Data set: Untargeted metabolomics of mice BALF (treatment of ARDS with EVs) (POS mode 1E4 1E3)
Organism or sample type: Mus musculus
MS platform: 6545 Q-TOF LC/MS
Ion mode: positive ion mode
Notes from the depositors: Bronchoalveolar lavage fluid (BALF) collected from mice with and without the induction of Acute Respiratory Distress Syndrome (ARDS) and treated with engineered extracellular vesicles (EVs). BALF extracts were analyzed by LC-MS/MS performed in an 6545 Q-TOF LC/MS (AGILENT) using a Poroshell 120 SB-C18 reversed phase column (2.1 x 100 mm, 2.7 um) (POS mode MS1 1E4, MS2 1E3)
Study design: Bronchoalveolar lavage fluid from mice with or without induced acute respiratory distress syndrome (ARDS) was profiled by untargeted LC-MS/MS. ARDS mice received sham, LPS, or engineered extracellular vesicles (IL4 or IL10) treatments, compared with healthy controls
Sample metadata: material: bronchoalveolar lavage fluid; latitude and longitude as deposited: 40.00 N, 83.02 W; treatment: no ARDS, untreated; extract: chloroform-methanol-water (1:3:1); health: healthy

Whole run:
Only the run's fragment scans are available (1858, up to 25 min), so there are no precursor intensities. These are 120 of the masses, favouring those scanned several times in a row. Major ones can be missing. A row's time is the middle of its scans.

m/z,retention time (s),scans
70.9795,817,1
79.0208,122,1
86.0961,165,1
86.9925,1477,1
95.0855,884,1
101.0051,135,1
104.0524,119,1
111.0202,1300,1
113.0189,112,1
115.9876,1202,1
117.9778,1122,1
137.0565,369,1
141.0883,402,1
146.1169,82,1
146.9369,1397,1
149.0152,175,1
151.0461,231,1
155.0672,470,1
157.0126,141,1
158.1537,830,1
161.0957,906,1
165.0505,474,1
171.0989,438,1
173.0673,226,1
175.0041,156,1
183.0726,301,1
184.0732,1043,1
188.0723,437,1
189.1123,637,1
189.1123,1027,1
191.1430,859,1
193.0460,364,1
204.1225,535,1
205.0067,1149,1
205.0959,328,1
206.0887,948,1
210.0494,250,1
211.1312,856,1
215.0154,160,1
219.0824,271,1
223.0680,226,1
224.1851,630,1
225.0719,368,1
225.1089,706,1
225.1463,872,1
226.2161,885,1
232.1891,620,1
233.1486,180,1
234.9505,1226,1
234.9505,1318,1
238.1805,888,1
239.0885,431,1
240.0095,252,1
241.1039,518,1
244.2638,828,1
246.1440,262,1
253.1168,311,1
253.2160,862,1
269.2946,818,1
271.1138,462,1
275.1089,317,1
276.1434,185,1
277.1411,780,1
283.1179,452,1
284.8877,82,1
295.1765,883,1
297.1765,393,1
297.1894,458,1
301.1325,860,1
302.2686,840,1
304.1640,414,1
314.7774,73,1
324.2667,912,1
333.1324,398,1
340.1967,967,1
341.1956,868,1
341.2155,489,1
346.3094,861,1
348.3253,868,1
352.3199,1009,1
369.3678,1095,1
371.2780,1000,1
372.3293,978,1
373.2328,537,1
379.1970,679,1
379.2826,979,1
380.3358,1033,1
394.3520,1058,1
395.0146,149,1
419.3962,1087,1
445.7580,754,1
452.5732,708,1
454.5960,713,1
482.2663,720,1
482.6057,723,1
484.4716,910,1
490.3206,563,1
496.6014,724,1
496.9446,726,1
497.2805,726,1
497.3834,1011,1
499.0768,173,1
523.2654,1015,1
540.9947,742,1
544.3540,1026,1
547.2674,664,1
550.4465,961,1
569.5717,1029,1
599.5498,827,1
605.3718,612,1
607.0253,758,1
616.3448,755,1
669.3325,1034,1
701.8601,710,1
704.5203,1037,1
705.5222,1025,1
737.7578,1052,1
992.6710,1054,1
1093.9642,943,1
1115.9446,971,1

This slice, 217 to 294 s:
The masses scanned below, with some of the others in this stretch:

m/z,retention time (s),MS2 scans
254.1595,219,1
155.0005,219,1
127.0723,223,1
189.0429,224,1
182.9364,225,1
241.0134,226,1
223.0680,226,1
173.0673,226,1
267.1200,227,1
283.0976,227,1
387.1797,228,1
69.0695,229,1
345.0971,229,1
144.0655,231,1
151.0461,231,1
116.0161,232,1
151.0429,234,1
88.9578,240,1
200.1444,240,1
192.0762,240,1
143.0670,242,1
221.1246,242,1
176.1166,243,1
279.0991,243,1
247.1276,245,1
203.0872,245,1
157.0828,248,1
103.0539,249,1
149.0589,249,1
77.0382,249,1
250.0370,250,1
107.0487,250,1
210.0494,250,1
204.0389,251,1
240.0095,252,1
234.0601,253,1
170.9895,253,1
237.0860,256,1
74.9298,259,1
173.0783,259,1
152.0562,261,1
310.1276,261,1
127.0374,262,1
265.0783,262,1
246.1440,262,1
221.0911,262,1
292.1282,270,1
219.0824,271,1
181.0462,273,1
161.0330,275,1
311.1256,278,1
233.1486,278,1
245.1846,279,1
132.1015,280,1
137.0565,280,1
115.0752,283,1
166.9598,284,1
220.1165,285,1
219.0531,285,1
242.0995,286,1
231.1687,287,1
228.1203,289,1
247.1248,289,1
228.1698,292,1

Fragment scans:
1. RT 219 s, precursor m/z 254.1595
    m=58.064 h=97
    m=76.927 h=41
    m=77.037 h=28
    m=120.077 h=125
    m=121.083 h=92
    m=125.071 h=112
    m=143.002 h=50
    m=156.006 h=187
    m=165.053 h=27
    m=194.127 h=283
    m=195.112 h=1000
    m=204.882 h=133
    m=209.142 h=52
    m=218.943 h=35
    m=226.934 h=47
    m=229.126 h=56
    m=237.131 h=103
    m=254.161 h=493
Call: Tentatively Verpacamide A, NC(N)=NCCCC1NC(=O)C2CCCN2C1=O or a related isomer (C11H19N5O2, [M+H]+). Class: Carboxylic acids and derivatives.
Assigned peaks:
m/z 58.064 C3H8N+ loss of C8H12N4O2
m/z 120.077 C3H10N3O2+ loss of C8H10N2
m/z 125.071 C6H9N2O+ loss of C5H11N3O
m/z 194.127 C10H16N3O+ loss of CH4N2O
m/z 195.112 C10H15N2O2+ loss of CH5N3
m/z 254.161 C11H20N5O2+ (precursor)

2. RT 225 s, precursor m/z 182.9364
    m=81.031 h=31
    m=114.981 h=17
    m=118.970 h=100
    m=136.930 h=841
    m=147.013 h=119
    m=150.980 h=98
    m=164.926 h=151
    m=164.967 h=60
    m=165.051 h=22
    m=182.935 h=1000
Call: Composition C5H2ClNaO2P+; not identified further.

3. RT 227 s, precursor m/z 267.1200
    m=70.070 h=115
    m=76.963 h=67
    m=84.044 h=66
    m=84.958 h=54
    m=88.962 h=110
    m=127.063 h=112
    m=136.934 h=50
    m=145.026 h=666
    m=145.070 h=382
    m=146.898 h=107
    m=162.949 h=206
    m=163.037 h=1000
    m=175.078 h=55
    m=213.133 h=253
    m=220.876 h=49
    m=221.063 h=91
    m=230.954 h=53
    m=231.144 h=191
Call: Neutral losses: HCl to 231.144. No confident formula. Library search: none.

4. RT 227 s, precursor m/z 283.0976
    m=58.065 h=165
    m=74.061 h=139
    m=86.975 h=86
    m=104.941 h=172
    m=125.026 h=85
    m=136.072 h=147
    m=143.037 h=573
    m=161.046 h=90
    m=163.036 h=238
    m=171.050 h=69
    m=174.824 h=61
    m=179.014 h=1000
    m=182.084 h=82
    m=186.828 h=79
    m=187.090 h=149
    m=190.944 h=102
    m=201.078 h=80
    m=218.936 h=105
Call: No confident formula. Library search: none.

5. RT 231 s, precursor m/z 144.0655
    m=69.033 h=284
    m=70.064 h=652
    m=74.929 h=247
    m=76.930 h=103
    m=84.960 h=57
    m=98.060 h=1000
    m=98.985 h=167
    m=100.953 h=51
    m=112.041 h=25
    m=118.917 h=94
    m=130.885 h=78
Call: C6H10NO3+; most likely C6H9NO3 as [M+H]+. No structure assigned.
Assigned peaks:
m/z 69.033 C4H5O+ loss of C2H5NO2
m/z 70.064 C4H8N+ loss of C2H2O3
m/z 98.060 C5H8NO+ loss of CH2O2
Candidates for C6H9NO3 [M+H]+, with the chance of each:
O=C(O)CN1CCCC1=O (0.09)
O=C1CCCC(C(=O)O)N1 (0.05)
other (0.86)

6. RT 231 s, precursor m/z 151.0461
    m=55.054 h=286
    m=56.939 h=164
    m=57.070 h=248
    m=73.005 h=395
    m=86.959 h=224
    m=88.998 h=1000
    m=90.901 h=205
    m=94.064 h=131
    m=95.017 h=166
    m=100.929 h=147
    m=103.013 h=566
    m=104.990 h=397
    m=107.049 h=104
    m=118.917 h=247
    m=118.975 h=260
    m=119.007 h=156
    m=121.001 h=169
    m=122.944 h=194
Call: No confident formula. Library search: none.

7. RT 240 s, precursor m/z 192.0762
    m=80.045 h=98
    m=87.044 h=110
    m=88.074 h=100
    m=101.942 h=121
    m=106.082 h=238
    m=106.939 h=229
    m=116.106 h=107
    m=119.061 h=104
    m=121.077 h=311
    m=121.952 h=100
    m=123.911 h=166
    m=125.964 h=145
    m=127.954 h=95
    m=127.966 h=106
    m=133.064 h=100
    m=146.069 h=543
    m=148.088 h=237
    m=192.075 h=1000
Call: C9H10N3O2+; most likely C9H9N3O2 as [M+H]+. No structure assigned.

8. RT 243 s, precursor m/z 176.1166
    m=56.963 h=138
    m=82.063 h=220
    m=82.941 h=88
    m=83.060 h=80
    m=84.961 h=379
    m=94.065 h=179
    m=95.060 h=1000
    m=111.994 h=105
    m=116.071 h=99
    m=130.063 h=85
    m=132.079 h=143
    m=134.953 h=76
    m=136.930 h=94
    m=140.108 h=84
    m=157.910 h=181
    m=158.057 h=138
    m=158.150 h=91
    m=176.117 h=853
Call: Best ion formula, uncertain: C10H14N3+.

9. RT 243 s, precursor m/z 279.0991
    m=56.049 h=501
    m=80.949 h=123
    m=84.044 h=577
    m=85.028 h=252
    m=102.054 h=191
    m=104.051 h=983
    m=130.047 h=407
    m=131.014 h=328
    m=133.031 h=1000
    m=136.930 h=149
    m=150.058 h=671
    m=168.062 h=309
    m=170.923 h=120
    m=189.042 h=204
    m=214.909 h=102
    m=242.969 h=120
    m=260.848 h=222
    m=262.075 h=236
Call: Formula C10H18N2O5S, ion [M+H]+. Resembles gamma-Glutamylmethionine (CSCCC(NC(=O)CCC(N)C(=O)O)C(=O)O) but not peak for peak; possibly an isomer. Compound class: Carboxylic acids and derivatives.
Assigned peaks:
m/z 56.049 C3H6N+
m/z 84.044 C4H6NO+ loss of C6H13NO4S
m/z 85.028 C4H5O2+ loss of C6H14N2O3S
m/z 102.054 C4H8NO2+ loss of C6H11NO3S
m/z 104.051 C4H10NS+ loss of C6H9NO5
m/z 133.031 C5H9O2S+ loss of C5H10N2O3
m/z 150.058 C5H12NO2S+ loss of C5H7NO3
m/z 262.075 C10H16NO5S+ loss of NH3

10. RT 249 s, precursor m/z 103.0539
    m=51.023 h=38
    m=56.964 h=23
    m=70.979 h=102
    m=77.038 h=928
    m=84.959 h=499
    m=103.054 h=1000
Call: Composition C8H7+; not identified further. May be an in-source fragment.
Assigned peaks:
m/z 51.023 C4H3+ loss of C4H4
m/z 77.038 C6H5+ loss of C2H2
m/z 103.054 C8H7+ (precursor)

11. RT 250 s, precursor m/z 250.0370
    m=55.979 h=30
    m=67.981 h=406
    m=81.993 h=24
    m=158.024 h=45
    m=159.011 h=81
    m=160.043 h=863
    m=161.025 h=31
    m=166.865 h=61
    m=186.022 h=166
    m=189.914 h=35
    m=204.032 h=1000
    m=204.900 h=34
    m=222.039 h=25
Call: Best ion formula, uncertain: C8H12NO6S+.
Assigned peaks:
m/z 159.011 C6H7O3S+ loss of C2H5NO3
m/z 160.043 C6H10NO2S+ loss of C2H2O4
m/z 186.022 C7H8NO3S+ loss of CH2O2 + H2O
m/z 204.032 C7H10NO4S+ loss of CH2O2

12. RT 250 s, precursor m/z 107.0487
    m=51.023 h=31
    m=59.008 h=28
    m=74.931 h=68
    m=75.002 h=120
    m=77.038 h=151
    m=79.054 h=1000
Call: Best ion formula, uncertain: C7H7O+.
Assigned peaks:
m/z 77.038 C6H5+ loss of CH2O
m/z 79.054 C6H7+ loss of CO

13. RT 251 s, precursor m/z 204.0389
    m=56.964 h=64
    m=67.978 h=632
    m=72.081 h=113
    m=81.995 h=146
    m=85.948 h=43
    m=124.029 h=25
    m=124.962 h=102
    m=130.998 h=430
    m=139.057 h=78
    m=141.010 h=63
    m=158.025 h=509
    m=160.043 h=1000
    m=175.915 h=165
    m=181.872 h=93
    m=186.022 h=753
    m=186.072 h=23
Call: Best ion formula, uncertain: C5H12NNaO4P+. Much of the strong signal is not assigned to this ion.

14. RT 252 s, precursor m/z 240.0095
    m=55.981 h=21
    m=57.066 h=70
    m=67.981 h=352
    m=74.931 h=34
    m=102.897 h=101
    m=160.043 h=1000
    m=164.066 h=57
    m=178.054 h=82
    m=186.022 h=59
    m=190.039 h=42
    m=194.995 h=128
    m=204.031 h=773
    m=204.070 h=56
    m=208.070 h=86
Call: Reads as metal adduct ion.

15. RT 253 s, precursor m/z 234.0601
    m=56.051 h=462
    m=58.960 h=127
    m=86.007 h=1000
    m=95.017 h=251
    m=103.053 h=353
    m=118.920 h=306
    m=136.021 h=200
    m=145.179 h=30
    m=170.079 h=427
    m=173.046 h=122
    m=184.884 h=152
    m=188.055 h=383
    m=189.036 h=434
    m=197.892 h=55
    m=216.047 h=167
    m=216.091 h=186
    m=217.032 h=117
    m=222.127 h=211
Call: Neutral losses: NH3 to 217.032, CH2O2 to 188.055. No confident formula. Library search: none.

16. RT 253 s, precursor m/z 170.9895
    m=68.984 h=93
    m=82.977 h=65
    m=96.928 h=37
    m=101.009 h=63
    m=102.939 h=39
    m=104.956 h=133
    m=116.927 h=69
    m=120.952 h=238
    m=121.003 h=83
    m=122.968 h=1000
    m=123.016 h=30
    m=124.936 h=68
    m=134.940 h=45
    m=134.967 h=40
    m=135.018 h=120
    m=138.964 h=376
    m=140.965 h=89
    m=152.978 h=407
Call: Reads as inorganic or metal-containing ion.

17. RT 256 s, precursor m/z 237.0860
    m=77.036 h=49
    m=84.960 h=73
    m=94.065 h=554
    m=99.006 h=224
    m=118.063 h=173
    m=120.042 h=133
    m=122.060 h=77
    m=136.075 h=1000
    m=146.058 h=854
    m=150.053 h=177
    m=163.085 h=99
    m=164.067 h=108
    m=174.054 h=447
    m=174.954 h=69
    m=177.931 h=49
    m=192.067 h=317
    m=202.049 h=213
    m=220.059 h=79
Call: [M+H]+ of Formylkynurenine (C11H12N2O4); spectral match. NC(CC(=O)c1ccccc1NC=O)C(=O)O. Class: Organic oxygen compounds / Organooxygen compounds.
Assigned peaks:
m/z 94.065 C6H8N+ loss of C5H5NO4
m/z 99.006 C4H3O3+ loss of C7H10N2O
m/z 122.060 C7H8NO+ (piece *c1ccccc1NC=O)
m/z 136.075 C8H10NO+ loss of C3H3NO3
m/z 163.085 C9H11N2O+ loss of C2H2O3
m/z 174.054 C10H8NO2+ loss of CH5NO2
m/z 202.049 C11H8NO3+ loss of H2O + NH3
m/z 220.059 C11H10NO4+ loss of NH3

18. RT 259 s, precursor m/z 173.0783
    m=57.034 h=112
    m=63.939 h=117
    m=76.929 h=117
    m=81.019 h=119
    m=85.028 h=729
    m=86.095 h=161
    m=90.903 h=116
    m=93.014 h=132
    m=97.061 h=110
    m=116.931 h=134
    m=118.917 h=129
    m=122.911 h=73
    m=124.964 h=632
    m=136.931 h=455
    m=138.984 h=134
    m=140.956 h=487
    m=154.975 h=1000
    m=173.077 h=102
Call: No confident formula. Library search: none.

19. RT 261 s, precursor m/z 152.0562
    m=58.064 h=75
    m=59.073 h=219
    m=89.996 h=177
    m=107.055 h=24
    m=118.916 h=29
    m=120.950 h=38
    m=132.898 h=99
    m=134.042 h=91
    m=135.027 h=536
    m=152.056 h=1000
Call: Best ion formula, uncertain: C5H6N5O+. This spectrum alone may not be enough to confirm it.

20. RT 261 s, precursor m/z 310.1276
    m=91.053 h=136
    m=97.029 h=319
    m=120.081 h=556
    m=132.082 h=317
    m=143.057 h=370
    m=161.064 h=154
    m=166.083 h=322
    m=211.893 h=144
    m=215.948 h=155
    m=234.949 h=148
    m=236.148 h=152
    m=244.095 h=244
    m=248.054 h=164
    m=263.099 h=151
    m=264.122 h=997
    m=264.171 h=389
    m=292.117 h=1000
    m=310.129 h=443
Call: Composition C15H20NO6+; not identified further.
Assigned peaks:
m/z 91.053 C7H7+
m/z 97.029 C5H5O2+
m/z 120.081 C8H10N+ loss of C7H10O6
m/z 244.095 C14H14NO3+
m/z 248.054 C12H10NO5+
m/z 264.122 C14H18NO4+ loss of CH2O2
m/z 292.117 C15H18NO5+ loss of H2O
m/z 310.129 C15H20NO6+ (precursor)

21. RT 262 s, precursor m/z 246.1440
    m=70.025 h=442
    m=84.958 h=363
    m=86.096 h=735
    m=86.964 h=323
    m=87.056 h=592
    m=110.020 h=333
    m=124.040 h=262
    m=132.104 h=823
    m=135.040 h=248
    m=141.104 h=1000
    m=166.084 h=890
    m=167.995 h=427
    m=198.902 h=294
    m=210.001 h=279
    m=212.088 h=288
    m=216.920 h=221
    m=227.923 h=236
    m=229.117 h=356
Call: Best ion formula, uncertain: C10H20N3O4+. Much of the strong signal is not assigned to this ion.

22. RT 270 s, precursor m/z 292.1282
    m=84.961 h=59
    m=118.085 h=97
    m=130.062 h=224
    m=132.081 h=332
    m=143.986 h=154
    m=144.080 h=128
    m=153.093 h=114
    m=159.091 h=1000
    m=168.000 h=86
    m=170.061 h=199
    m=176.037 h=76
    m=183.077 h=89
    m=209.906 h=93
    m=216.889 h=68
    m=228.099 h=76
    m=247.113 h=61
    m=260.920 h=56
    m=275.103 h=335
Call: C14H18N3O4+; most likely C14H17N3O4 as [M+H]+. No structure assigned. Class: Carboxylic acids and derivatives.
Assigned peaks:
m/z 118.085 C5H12NO2+ loss of C9H6N2O2
m/z 132.081 C9H10N+ loss of C5H8N2O4
m/z 144.080 C10H10N+ loss of C4H8N2O4
m/z 159.091 C10H11N2+ loss of C4H7NO4
m/z 183.077 C8H11N2O3+ loss of C6H7NO
m/z 275.103 C14H15N2O4+ loss of NH3
Candidates for C14H17N3O4 [M+H]+, with the chance of each:
Trp-Ser, NC(Cc1c[nH]c2ccccc12)C(=O)NC(CO)C(=O)O (0.22)
other (0.78)

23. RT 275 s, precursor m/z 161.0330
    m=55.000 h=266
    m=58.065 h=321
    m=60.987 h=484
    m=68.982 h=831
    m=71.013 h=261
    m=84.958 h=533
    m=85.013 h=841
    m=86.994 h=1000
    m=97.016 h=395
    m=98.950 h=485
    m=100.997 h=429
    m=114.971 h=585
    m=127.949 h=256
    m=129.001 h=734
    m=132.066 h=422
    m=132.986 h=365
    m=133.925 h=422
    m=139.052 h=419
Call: No confident formula. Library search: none.

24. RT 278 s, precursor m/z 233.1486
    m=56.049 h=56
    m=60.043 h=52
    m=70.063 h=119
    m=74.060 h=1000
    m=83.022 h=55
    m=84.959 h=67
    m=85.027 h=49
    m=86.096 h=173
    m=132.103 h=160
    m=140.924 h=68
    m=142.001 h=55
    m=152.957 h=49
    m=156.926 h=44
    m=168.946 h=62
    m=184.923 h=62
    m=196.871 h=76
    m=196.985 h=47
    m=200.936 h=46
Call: C10H21N2O4+; most likely C10H20N2O4 as [M+H]+. No structure assigned. Class: Carboxylic acids and derivatives.
Assigned peaks:
m/z 56.049 C3H6N+ loss of C7H15NO4
m/z 60.043 C2H6NO+ loss of C8H15NO3
m/z 74.060 C3H8NO+ loss of C7H13NO3
m/z 85.027 C4H5O2+ loss of C6H16N2O2
m/z 86.096 C5H12N+ loss of C5H9NO4

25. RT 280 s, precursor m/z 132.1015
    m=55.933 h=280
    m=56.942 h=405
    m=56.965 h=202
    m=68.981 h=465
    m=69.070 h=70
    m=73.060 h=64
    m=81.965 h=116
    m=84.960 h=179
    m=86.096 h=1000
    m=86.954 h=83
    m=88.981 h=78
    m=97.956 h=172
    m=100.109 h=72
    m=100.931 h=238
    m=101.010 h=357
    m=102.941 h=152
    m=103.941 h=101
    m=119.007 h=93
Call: C6H14NO2+; most likely C6H13NO2 as [M+H]+. No structure assigned. Much of the strong signal is not assigned to this ion.

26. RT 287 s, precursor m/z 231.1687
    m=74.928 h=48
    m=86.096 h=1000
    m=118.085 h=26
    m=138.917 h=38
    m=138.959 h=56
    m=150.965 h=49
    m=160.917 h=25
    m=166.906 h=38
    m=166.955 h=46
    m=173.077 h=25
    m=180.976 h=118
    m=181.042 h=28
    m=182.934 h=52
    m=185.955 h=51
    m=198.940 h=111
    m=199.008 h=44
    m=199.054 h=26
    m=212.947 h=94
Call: Best ion formula, uncertain: C11H23N2O3+. Class: Carboxylic acids and derivatives.
Assigned peaks:
m/z 86.096 C5H12N+ loss of C6H11NO3
Candidates for C11H22N2O3 [M+H]+, with the chance of each:
Leucylvaline, CC(C)CC(N)C(=O)NC(C(=O)O)C(C)C (0.14)
other (0.86)

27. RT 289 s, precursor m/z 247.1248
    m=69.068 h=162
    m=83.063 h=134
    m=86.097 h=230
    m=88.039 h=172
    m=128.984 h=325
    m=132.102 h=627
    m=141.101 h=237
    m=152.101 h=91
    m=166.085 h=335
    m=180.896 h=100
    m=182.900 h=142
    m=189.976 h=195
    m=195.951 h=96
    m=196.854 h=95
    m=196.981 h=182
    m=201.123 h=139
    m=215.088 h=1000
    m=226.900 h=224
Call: No confident formula. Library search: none.

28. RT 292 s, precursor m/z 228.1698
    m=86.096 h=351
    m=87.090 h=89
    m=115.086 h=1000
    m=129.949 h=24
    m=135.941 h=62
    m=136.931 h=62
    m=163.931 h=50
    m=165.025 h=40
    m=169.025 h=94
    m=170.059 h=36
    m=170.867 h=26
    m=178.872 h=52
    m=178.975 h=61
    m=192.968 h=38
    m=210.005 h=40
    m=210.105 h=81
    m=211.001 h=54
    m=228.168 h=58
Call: No confident formula. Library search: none.

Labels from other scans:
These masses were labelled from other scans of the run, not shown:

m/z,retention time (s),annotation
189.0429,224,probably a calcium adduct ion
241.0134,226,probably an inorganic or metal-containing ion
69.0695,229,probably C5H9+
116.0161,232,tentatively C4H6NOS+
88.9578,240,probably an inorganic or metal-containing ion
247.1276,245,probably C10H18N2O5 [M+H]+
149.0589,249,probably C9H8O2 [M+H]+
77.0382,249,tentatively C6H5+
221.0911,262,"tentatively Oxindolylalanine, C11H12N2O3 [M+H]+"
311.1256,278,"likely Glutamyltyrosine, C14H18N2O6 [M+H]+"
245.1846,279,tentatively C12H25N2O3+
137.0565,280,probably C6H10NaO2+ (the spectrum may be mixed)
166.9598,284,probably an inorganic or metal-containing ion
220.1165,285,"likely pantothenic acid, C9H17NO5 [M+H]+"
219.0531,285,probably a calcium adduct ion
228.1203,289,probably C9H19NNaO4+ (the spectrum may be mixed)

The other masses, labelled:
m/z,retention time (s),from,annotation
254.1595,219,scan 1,"tentatively Verpacamide A or an isomer, C11H19N5O2 [M+H]+"
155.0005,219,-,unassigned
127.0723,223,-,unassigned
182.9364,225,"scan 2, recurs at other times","C5H2ClNaO2P+ (perhaps background, or a peak's tail)"
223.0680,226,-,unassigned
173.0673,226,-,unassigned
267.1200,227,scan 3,unassigned
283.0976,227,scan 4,unassigned
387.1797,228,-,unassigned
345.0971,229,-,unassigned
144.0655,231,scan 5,probably C6H9NO3 [M+H]+
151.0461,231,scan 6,unassigned
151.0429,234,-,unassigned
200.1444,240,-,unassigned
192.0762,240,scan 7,probably C9H9N3O2 [M+H]+
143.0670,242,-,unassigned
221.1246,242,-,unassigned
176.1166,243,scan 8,tentatively C10H14N3+
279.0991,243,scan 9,"tentatively gamma-Glutamylmethionine or an isomer, C10H18N2O5S [M+H]+"
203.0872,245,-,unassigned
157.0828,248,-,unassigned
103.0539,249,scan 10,probably C8H7+
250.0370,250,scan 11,tentatively C8H12NO6S+
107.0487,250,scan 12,tentatively C7H7O+
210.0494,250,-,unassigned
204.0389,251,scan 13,tentatively C5H12NNaO4P+ (the spectrum may be mixed)
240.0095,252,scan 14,probably a metal adduct ion
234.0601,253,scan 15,unassigned
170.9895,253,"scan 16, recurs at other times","probably an inorganic or metal-containing ion (perhaps background, or a peak's tail)"
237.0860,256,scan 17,"putatively Formylkynurenine, C11H12N2O4 [M+H]+"
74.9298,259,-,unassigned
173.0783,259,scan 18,unassigned
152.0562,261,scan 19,tentatively C5H6N5O+
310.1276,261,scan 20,C15H20NO6+
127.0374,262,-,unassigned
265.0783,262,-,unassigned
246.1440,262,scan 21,tentatively C10H20N3O4+ (the spectrum may be mixed)
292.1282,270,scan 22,probably C14H17N3O4 [M+H]+
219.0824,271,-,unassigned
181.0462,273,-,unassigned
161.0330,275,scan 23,unassigned
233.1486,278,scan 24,probably C10H20N2O4 [M+H]+
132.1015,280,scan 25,probably C6H13NO2 [M+H]+ (the spectrum may be mixed)
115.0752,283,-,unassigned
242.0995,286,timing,probably [M+Na]+ of the molecule that gives 220.1165 (likely pantothenic acid)
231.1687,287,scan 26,tentatively C11H23N2O3+
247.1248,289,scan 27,unassigned
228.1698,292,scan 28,unassigned

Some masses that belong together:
- At 285 s, 2 masses probably come from one molecule, likely pantothenic acid (C9H17NO5): 220.1165 [M+H]+ and 242.0995 [M+Na]+.